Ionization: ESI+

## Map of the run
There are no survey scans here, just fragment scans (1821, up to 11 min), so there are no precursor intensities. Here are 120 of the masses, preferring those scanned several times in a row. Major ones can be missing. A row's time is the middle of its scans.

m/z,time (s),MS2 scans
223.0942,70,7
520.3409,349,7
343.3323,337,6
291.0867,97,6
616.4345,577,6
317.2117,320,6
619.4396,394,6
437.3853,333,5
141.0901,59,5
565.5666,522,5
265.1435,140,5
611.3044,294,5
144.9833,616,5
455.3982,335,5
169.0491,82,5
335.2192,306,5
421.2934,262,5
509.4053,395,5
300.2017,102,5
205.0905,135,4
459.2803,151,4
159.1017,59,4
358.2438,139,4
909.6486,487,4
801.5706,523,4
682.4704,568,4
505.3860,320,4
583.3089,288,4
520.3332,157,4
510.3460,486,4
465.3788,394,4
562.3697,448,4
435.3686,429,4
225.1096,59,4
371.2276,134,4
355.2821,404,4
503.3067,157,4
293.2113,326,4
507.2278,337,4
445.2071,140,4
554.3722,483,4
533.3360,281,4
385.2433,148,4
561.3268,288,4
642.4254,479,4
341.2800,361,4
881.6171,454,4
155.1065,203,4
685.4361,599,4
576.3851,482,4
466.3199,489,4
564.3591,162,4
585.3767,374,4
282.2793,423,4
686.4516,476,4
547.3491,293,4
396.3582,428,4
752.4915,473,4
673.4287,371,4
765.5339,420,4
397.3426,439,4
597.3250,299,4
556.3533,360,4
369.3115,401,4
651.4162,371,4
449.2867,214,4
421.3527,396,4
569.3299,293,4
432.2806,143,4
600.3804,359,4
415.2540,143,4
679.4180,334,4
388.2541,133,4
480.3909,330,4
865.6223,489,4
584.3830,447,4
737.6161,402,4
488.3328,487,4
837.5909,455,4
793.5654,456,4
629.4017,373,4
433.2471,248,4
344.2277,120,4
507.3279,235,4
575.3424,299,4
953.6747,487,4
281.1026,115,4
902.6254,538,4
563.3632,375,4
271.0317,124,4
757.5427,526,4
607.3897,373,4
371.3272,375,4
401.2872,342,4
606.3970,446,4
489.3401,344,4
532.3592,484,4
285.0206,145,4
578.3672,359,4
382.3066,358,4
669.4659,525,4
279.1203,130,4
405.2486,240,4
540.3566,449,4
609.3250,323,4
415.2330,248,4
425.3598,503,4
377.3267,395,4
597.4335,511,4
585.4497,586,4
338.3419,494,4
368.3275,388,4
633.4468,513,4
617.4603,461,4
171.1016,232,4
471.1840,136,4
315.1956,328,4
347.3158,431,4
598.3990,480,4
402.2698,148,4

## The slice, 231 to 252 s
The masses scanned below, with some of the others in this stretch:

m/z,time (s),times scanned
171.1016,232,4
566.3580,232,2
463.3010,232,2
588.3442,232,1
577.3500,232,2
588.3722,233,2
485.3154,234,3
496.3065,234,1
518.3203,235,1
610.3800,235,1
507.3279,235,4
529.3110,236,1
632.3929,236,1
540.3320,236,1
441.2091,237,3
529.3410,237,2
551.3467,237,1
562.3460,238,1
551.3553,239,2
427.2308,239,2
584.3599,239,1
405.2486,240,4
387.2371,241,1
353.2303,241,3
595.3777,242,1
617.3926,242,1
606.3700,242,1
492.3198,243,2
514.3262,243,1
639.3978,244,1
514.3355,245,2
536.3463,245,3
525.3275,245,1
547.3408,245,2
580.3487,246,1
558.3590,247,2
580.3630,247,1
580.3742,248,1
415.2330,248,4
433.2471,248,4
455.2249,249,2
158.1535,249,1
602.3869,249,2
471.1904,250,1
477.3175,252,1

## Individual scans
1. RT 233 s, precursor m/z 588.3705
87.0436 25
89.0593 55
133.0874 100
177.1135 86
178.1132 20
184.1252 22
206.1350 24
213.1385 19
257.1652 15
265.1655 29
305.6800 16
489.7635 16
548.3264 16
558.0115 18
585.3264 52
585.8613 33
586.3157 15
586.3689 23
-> By mass alone: 89.0593 C4H9O2+, 87.0436 C4H7O2+. Commonly read as 89.0593 (polyethylene glycol unit), though other structures fit.

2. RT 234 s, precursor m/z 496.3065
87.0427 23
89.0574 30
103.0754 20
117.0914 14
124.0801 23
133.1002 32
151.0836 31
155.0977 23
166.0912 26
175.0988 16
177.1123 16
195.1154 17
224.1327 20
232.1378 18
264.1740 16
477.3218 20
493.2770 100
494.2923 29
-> By mass alone: 117.0914 C6H13O2+, 103.0754 C5H11O2+.

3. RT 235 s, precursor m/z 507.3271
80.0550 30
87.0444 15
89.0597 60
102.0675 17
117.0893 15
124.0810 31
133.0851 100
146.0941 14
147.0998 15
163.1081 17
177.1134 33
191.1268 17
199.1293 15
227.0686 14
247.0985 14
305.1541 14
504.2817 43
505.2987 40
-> By mass alone: 89.0597 C4H9O2+, 87.0444 C4H7O2+. Commonly read as 89.0597 (polyethylene glycol unit), though other structures fit.

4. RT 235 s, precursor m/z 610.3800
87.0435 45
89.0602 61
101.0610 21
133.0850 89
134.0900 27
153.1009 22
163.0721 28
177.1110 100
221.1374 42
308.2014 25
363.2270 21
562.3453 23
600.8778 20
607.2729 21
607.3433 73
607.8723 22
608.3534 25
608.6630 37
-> Best ion formula, uncertain: C29H56NO12+.

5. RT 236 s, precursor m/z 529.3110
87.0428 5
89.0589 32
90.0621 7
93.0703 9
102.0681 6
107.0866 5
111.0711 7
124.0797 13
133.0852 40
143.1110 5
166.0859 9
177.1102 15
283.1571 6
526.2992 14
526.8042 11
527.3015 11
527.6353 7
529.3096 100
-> Best ion formula, uncertain: C29H46NaO7+. This ion alone may not settle the call.

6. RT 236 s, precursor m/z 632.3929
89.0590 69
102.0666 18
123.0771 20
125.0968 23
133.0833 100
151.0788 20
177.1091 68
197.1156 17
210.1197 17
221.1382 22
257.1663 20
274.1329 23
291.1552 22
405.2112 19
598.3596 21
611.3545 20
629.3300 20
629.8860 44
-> By mass alone: 89.0590 C4H9O2+. Commonly read as 89.0590 (polyethylene glycol unit), though other structures fit.

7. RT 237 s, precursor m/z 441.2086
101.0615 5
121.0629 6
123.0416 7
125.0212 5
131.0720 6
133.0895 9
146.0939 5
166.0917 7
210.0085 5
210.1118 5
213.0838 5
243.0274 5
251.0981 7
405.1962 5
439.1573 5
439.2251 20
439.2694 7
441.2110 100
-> Best ion formula, uncertain: C20H34NaO9+. This ion alone may not settle the call.

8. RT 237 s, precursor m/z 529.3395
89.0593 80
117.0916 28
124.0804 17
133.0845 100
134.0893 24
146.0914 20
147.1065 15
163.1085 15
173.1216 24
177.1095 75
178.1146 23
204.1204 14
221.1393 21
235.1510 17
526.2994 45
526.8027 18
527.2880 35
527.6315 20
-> By mass alone: 146.0914 C5H12N3O2+, 89.0593 C4H9O2+. Commonly read as 89.0593 (polyethylene glycol unit), though other structures fit.

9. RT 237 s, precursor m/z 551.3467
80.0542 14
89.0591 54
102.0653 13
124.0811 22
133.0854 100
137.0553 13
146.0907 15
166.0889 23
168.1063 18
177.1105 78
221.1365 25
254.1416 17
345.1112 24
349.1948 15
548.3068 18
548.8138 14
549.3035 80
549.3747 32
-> By mass alone: 102.0653 C3H8N3O+, 89.0591 C4H9O2+. Commonly read as 89.0591 (polyethylene glycol unit), though other structures fit.

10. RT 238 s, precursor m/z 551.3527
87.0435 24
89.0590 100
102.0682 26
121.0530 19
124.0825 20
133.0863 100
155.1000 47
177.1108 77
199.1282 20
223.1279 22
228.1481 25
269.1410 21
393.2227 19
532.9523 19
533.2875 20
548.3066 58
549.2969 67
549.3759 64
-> By mass alone: 89.0590 C4H9O2+, 87.0435 C4H7O2+. Commonly read as 89.0590 (polyethylene glycol unit), though other structures fit.

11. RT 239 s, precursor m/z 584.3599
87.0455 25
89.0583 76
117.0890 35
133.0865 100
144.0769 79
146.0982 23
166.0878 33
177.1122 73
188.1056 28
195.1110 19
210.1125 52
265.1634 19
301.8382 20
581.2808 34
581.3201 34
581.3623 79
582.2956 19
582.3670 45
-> Not annotated.

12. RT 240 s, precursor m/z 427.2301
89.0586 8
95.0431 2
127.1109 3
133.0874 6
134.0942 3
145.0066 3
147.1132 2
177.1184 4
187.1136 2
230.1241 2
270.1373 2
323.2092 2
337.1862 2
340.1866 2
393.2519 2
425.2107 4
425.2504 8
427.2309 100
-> Best ion formula, uncertain: C20H36NaO8+. A better scan would help confirm this.

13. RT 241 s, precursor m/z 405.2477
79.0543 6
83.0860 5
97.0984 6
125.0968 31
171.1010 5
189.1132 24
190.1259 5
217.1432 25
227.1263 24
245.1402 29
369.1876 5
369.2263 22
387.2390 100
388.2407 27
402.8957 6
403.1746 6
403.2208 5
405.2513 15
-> Best ion formula, uncertain: C20H37O8+. A better scan would help confirm this.

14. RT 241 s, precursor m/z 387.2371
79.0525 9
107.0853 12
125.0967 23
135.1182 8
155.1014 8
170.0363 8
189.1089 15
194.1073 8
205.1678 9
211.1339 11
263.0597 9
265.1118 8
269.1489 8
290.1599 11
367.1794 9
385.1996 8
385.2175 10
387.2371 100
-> Ion formula C20H35O7+; adduct and structure open. A better scan would help confirm this.

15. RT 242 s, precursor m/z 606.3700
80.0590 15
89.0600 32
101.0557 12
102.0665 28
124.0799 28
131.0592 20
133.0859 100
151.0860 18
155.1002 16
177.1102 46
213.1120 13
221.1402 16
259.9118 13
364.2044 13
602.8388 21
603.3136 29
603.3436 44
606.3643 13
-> By mass alone: 89.0600 C4H9O2+. Commonly read as 89.0600 (polyethylene glycol unit), though other structures fit.

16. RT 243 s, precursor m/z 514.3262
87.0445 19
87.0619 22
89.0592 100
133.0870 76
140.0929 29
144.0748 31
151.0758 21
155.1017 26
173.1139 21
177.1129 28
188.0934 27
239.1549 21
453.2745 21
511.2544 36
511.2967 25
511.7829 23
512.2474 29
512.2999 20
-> By mass alone: 151.0758 C9H11O2+, 140.0929 C5H10N5+, 89.0592 C4H9O2+, 87.0445 C4H7O2+. Commonly read as 89.0592 (polyethylene glycol unit), though other structures fit.

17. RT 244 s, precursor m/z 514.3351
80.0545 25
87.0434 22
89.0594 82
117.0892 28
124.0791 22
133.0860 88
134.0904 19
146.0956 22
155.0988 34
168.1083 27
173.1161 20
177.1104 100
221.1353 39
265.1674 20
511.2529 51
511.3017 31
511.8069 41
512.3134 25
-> Best ion formula, uncertain: C27H48NO8+. A better scan would help confirm this.

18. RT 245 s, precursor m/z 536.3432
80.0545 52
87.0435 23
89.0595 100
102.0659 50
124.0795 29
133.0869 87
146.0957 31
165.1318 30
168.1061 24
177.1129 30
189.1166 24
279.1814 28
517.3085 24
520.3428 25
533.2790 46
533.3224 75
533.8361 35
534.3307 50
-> Best ion formula, uncertain: C26H50NO10+. A better scan would help confirm this.

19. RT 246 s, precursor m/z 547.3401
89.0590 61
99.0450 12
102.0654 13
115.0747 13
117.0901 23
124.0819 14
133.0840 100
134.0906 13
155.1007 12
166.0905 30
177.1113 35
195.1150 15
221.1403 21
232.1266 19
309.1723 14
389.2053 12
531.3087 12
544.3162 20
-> By mass alone: 102.0654 C3H8N3O+, 89.0590 C4H9O2+. Commonly read as 89.0590 (polyethylene glycol unit), though other structures fit.

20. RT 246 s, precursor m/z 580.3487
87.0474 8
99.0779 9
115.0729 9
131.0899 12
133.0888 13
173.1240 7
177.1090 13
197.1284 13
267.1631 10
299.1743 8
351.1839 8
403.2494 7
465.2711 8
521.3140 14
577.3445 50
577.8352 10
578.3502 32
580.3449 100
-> No confident match or formula.

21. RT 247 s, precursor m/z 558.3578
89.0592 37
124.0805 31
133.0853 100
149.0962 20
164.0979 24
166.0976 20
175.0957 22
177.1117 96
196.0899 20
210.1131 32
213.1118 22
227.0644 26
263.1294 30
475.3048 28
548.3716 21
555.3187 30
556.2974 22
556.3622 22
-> By mass alone: 149.0962 C10H13O+, 89.0592 C4H9O2+. Commonly read as 89.0592 (polyethylene glycol unit), though other structures fit.

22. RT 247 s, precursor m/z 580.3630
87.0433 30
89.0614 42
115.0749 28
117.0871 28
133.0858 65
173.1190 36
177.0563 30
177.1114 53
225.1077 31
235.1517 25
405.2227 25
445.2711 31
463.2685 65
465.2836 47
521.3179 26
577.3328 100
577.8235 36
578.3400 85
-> By mass alone: 87.0433 C4H7O2+.

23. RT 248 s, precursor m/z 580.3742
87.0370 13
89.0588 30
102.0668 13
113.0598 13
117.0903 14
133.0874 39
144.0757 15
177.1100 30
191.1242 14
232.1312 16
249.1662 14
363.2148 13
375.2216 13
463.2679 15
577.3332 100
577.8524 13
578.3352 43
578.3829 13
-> By mass alone: 113.0598 C6H9O2+, 89.0588 C4H9O2+. Commonly read as 89.0588 (polyethylene glycol unit), though other structures fit.

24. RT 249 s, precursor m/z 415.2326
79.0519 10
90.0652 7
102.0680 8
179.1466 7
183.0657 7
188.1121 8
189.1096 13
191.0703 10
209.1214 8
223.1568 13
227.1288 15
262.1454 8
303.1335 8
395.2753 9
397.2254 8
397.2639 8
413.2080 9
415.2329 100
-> Best ion formula, uncertain: C22H31N4O4+. A better scan would help confirm this.
Structure candidates for C22H30N4O4 [M+H]+, most likely first:
- Tentoxin, CC(C)CC1NC(=O)C(C)N(C)C(=O)CNC(=O)C(=Cc2ccccc2)N(C)C1=O, p=19%
- none of these, p=81%
Fragment ions:
- 191.0703: C11H11O3+
- 223.1568: C13H21NO2+•
- 227.1288: C13H15N4+ (C9H16O4 lost)
- 262.1454: C18H18N2+•
- 303.1335: C16H19N2O4+ (C6H12N2 lost)
- 415.2329: C22H31N4O4+ precursor

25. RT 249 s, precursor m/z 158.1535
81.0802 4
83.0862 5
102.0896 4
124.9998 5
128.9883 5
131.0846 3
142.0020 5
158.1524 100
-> Ion formula C9H20NO+; adduct and structure open. A better scan would help confirm this.

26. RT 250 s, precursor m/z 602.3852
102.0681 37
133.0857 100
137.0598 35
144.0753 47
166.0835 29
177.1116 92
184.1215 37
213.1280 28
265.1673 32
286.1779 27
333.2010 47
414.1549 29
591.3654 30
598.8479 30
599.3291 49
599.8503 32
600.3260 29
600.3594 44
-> By mass alone: 137.0598 C8H9O2+.

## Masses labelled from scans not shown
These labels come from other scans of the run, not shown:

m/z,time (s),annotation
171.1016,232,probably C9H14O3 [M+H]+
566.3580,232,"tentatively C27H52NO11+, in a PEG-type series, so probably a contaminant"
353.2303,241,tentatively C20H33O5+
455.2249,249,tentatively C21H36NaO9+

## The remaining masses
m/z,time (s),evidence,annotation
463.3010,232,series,"likely an ethoxylated polymer, in a series 44.026 Da apart in neutral mass"
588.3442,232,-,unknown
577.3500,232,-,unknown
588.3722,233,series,"likely an ethoxylated polymer, in a series 44.026 Da apart in neutral mass"
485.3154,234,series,"likely an ethoxylated polymer, in a series 44.026 Da apart in neutral mass"
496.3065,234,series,"likely an ethoxylated polymer, in a series 44.026 Da apart in neutral mass"
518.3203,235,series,"likely an ethoxylated polymer, in a series 44.026 Da apart in neutral mass"
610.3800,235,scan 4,tentatively C29H56NO12+
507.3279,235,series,"likely an ethoxylated polymer, in a series 44.026 Da apart in neutral mass"
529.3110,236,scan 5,tentatively C29H46NaO7+
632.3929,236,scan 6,unknown
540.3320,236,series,"likely an ethoxylated polymer, in a series 44.026 Da apart in neutral mass"
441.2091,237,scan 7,tentatively C20H34NaO9+
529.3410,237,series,"likely an ethoxylated polymer, in a series 44.026 Da apart in neutral mass"
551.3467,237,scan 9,unknown
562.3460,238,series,"likely an ethoxylated polymer, in a series 44.026 Da apart in neutral mass"
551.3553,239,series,"likely an ethoxylated polymer, in a series 44.026 Da apart in neutral mass"
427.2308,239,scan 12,tentatively C20H36NaO8+
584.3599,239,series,"likely an ethoxylated polymer, in a series 44.026 Da apart in neutral mass"
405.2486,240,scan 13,tentatively C20H37O8+
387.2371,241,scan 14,probably C20H35O7+
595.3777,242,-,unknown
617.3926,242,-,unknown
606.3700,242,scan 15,unknown
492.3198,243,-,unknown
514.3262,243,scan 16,unknown
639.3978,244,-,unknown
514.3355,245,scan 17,tentatively C27H48NO8+
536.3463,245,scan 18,tentatively C26H50NO10+
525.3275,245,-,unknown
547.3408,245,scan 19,unknown
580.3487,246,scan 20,unknown
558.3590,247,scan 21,unknown
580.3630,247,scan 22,unknown
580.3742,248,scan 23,unknown
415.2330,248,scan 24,tentatively C22H31N4O4+
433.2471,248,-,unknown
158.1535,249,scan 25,probably C9H20NO+
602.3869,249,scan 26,unknown
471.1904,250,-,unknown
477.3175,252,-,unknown